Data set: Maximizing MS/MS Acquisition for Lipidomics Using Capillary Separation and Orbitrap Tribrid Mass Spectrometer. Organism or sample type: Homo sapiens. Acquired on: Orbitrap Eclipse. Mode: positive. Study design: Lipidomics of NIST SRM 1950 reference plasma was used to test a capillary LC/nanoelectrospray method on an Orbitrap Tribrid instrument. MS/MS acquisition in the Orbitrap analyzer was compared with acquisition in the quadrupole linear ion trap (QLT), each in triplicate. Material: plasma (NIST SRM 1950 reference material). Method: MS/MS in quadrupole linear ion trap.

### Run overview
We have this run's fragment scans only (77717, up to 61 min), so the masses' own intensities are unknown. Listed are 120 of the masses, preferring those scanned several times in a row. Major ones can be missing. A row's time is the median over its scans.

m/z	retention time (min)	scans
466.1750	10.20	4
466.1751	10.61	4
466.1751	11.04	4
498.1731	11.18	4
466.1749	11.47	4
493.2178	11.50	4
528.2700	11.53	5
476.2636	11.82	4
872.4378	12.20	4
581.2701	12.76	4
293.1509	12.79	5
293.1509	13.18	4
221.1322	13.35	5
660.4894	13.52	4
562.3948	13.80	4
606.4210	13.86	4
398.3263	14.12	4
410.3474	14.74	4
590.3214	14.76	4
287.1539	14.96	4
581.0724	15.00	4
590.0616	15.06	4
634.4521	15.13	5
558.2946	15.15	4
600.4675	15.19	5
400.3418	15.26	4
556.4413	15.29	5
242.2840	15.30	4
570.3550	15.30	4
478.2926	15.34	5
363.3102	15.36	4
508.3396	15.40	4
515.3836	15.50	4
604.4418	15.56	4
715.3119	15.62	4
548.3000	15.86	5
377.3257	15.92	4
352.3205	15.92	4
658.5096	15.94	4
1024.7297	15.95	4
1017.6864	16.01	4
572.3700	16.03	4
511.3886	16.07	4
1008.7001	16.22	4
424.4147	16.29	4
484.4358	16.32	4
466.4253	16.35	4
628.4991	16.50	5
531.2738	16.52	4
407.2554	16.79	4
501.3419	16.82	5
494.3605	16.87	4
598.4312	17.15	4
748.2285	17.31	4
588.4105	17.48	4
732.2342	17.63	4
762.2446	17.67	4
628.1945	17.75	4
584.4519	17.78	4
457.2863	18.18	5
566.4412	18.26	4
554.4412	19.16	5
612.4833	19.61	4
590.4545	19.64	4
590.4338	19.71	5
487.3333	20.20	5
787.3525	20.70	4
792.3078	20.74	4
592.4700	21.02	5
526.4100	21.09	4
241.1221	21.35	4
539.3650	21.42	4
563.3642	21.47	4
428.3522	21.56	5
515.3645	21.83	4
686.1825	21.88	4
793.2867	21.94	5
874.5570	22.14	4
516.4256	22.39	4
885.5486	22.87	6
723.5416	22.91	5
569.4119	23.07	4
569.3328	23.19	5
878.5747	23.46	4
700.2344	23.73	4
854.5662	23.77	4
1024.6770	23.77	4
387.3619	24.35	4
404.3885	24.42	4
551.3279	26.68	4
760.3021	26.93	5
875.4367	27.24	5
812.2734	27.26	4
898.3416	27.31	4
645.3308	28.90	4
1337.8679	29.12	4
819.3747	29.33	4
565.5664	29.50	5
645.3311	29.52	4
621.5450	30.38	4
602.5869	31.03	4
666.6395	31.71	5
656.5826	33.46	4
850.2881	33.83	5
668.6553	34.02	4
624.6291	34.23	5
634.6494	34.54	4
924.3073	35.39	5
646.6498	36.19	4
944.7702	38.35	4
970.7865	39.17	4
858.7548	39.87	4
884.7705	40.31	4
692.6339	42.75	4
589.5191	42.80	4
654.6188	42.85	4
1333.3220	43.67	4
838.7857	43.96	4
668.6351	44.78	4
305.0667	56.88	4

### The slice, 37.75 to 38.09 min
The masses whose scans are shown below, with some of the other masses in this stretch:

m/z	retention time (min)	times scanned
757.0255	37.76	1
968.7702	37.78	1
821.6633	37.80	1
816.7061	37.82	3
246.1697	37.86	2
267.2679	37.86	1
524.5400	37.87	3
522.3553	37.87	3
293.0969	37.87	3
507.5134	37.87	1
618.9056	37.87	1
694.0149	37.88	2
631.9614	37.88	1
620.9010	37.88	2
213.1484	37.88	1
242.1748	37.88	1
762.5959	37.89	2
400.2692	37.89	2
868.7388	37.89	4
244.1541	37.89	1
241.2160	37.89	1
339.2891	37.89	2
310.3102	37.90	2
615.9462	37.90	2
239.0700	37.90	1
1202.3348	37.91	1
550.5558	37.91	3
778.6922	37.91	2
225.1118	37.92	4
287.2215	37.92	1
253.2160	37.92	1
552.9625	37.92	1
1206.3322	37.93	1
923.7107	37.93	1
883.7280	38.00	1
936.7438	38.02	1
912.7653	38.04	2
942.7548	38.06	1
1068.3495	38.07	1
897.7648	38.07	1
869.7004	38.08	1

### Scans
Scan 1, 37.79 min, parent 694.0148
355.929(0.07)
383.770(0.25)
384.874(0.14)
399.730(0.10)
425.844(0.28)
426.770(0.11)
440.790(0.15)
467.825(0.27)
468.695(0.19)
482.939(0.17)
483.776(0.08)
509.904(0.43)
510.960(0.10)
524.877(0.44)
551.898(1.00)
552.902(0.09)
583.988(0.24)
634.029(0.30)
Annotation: Reads as inorganic or metal-containing ion.

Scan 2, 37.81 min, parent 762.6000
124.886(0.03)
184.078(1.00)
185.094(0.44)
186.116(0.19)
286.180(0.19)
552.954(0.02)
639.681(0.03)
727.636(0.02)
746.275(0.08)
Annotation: Best ion formula, uncertain: C42H85NO8P+. Much of the strong signal is not assigned to this ion.

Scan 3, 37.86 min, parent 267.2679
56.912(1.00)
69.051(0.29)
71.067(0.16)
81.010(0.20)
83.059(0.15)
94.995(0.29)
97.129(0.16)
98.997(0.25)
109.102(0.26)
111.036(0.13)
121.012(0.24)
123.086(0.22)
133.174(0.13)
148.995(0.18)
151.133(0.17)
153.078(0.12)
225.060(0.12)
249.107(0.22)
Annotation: No annotation.

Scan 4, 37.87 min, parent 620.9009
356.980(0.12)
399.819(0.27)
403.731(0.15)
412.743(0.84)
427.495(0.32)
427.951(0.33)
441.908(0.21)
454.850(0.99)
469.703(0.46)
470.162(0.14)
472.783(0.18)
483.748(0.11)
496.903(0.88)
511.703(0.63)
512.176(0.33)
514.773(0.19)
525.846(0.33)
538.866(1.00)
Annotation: Reads as inorganic or metal-containing ion.

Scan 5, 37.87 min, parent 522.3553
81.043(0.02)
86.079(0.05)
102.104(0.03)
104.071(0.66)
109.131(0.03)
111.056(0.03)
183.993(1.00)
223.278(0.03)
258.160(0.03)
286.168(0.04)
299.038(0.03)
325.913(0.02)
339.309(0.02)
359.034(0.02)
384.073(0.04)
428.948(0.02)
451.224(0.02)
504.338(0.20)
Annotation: Best ion formula, uncertain: C26H53NO7P+.

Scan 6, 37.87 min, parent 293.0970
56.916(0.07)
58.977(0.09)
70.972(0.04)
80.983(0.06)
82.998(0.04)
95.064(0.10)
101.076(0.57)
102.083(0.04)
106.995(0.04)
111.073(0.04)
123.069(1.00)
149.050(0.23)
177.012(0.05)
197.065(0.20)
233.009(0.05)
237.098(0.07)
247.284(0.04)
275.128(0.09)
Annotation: Ion formula C19H14FO2+; adduct and structure open. A better scan would help confirm this. Much of the strong signal is not assigned to this ion.

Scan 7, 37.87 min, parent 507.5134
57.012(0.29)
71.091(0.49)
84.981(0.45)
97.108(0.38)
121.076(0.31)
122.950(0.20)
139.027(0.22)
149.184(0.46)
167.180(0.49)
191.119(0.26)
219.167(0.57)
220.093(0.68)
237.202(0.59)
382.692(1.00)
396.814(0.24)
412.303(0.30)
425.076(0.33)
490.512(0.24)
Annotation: Unknown.

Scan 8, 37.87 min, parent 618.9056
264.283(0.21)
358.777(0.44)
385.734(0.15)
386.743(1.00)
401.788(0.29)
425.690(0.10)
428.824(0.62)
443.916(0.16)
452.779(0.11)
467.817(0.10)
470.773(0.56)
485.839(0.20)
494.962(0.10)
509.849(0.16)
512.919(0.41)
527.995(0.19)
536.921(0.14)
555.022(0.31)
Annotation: Reads as inorganic or metal-containing ion.

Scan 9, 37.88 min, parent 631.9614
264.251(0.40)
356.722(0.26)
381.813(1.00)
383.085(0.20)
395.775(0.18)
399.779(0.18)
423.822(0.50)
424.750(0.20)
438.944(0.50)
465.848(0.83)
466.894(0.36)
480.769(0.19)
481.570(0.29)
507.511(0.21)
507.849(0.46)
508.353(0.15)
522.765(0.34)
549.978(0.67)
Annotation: Reads as inorganic or metal-containing ion.

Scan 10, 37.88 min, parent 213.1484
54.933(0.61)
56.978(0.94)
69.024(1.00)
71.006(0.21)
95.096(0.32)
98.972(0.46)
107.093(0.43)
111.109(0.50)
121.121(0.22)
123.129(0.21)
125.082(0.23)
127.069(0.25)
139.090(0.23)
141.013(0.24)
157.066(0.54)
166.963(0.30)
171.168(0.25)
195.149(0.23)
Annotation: No confident match or formula.

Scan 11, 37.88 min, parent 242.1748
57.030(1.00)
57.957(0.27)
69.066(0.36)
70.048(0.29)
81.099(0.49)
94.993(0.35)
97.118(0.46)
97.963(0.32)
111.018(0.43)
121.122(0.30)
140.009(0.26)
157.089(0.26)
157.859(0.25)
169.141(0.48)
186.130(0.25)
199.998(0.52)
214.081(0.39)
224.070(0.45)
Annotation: Unknown.

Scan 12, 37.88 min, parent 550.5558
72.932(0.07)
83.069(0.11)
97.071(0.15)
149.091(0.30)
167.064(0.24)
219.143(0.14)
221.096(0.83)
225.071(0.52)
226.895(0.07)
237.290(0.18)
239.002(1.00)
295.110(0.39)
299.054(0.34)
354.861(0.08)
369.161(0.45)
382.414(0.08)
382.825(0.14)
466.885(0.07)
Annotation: Best ion formula, uncertain: C36H72NO2+. Much of the strong signal is not assigned to this ion.

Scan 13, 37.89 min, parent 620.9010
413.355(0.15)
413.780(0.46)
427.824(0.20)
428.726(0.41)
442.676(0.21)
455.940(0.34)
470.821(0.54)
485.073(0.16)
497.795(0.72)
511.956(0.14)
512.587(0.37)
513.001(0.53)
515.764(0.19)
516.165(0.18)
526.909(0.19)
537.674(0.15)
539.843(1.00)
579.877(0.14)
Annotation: Reads as inorganic or metal-containing ion.

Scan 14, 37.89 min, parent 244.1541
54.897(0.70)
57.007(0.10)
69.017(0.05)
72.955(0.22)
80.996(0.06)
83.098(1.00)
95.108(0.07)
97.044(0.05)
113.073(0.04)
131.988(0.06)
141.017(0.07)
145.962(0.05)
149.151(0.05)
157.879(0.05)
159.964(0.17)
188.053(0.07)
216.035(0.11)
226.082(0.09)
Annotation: Best ion formula, uncertain: C12H22NO4+. A better scan would help confirm this. Much of the strong signal is not assigned to this ion.

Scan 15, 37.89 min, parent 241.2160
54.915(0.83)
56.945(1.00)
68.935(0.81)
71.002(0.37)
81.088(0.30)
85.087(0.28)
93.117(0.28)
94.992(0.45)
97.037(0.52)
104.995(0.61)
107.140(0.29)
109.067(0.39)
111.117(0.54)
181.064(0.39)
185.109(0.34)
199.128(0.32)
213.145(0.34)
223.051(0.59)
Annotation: No annotation.

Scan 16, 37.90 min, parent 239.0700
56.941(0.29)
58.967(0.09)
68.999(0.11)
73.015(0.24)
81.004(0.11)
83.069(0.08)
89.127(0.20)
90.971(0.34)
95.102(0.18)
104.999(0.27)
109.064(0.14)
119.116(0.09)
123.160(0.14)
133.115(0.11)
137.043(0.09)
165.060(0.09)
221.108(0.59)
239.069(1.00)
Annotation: No annotation.

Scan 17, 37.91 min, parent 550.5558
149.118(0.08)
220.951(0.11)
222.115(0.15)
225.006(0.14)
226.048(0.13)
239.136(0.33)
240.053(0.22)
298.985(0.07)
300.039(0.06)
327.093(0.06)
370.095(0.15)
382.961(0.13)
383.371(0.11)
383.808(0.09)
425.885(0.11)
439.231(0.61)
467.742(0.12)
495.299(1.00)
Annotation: Reads as siloxane background ion. A better scan would help confirm this.

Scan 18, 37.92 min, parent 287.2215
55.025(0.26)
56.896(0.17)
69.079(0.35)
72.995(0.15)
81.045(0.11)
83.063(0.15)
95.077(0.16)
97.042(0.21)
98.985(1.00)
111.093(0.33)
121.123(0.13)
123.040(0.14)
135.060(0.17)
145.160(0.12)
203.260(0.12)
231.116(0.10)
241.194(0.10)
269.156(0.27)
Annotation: No confident match or formula.

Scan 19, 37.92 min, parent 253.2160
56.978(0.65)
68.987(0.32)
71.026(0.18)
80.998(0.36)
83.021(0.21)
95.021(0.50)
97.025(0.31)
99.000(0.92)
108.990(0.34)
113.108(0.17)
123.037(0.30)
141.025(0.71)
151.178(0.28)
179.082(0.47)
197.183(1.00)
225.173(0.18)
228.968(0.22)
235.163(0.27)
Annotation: Not annotated.

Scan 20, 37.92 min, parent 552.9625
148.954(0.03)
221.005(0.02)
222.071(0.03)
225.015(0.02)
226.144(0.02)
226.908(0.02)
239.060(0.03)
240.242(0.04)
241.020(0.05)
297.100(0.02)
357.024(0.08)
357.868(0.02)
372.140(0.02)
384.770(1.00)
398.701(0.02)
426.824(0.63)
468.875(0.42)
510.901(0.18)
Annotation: Reads as inorganic or metal-containing ion.

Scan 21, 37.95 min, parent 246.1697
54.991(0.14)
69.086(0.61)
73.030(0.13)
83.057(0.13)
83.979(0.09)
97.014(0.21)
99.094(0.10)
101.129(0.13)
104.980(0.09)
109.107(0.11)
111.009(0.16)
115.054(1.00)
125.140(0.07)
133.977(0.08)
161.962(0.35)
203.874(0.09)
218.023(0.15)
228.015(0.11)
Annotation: Best ion formula, uncertain: C12H24NO4+.

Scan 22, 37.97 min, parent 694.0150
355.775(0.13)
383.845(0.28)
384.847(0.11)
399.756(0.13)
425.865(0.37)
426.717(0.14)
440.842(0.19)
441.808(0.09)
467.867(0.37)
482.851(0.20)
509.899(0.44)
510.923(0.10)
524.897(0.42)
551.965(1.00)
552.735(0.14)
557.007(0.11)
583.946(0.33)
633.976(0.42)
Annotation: Reads as inorganic or metal-containing ion.

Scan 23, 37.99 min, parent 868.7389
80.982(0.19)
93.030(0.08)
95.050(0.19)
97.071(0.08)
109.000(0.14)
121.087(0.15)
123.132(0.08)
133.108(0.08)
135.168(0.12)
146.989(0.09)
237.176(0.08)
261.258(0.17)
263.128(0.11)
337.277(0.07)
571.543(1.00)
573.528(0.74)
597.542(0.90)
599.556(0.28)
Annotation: Best ion formula, uncertain: C55H98NO6+.
Assigned peaks:
597.542 C37H73O5+
571.543 C39H71O2+
263.128 C15H19O4+

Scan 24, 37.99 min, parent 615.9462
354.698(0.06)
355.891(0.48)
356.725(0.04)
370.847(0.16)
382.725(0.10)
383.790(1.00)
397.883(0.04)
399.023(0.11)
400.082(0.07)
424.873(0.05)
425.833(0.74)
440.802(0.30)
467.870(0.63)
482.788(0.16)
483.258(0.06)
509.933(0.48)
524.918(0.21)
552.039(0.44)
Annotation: Reads as inorganic or metal-containing ion.

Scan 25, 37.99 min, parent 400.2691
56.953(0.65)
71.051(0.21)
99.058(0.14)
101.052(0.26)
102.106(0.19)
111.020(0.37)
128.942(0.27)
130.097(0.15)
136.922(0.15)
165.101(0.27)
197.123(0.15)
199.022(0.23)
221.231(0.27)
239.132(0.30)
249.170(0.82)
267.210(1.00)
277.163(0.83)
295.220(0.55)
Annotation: Best ion formula, uncertain: C21H38NO6+. Much of the strong signal is not assigned to this ion.

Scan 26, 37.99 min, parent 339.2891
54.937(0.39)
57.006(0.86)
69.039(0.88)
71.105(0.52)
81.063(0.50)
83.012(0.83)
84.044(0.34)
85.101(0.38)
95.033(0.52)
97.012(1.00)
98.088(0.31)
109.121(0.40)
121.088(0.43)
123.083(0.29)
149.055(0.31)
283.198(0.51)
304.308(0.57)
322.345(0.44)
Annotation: No confident match or formula.

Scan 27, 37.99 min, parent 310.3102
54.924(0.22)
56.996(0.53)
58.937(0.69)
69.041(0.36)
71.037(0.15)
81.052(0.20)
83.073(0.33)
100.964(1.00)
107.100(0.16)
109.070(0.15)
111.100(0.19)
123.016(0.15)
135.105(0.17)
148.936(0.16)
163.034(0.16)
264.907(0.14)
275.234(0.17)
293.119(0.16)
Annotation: Not annotated.

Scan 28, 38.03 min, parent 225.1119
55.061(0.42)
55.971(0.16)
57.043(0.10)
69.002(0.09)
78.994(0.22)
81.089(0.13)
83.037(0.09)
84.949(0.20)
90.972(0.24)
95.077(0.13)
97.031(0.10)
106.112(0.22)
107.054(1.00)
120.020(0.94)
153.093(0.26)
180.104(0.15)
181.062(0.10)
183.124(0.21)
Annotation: Ion formula C12H17O4+; adduct and structure open. A better scan would help confirm this. Much of the strong signal is not assigned to this ion.

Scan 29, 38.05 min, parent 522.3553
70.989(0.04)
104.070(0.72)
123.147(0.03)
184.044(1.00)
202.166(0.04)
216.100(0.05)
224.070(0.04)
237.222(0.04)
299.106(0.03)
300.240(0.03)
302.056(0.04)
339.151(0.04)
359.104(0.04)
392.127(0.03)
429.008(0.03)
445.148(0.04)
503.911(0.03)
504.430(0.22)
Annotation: Best ion formula, uncertain: C26H53NO7P+.

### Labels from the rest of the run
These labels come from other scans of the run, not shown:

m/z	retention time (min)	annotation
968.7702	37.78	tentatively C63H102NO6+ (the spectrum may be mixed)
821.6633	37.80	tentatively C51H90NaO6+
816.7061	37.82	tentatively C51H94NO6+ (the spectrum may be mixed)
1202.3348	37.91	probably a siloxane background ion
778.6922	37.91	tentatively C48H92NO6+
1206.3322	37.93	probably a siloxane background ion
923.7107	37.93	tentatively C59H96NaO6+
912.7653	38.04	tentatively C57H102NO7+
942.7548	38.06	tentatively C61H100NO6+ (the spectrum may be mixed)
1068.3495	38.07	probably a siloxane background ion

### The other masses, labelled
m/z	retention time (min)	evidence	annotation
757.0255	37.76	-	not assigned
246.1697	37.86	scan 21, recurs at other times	tentatively C12H24NO4+ (perhaps background, or a peak's tail)
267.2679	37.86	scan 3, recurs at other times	not assigned (perhaps background, or a peak's tail)
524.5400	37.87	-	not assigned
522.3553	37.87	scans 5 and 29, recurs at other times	tentatively C26H53NO7P+ (perhaps background, or a peak's tail)
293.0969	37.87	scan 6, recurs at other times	probably C19H14FO2+ (the spectrum may be mixed) (perhaps background, or a peak's tail)
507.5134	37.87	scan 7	not assigned
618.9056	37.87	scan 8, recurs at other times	probably an inorganic or metal-containing ion (perhaps background, or a peak's tail)
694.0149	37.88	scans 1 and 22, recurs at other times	probably an inorganic or metal-containing ion (perhaps background, or a peak's tail)
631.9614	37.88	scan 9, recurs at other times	probably an inorganic or metal-containing ion (perhaps background, or a peak's tail)
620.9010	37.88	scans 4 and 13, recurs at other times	probably an inorganic or metal-containing ion (perhaps background, or a peak's tail)
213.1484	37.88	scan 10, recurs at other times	not assigned (perhaps background, or a peak's tail)
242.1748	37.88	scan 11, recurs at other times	not assigned (perhaps background, or a peak's tail)
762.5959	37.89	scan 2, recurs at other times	tentatively C42H85NO8P+ (the spectrum may be mixed) (perhaps background, or a peak's tail)
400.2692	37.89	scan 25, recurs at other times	tentatively C21H38NO6+ (the spectrum may be mixed) (perhaps background, or a peak's tail)
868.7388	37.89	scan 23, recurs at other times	tentatively C55H98NO6+ (perhaps background, or a peak's tail)
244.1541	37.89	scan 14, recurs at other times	tentatively C12H22NO4+ (the spectrum may be mixed) (perhaps background, or a peak's tail)
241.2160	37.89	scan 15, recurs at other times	not assigned (perhaps background, or a peak's tail)
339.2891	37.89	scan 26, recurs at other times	not assigned (perhaps background, or a peak's tail)
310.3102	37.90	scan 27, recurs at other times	not assigned (perhaps background, or a peak's tail)
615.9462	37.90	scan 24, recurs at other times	probably an inorganic or metal-containing ion (perhaps background, or a peak's tail)
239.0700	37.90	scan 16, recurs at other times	not assigned (perhaps background, or a peak's tail)
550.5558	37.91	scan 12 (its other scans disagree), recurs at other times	tentatively C36H72NO2+ (the spectrum may be mixed) (perhaps background, or a peak's tail)
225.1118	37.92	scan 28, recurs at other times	probably C12H17O4+ (the spectrum may be mixed) (perhaps background, or a peak's tail)
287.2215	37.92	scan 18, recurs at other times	not assigned (perhaps background, or a peak's tail)
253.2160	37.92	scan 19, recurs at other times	not assigned (perhaps background, or a peak's tail)
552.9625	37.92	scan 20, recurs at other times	probably an inorganic or metal-containing ion (perhaps background, or a peak's tail)
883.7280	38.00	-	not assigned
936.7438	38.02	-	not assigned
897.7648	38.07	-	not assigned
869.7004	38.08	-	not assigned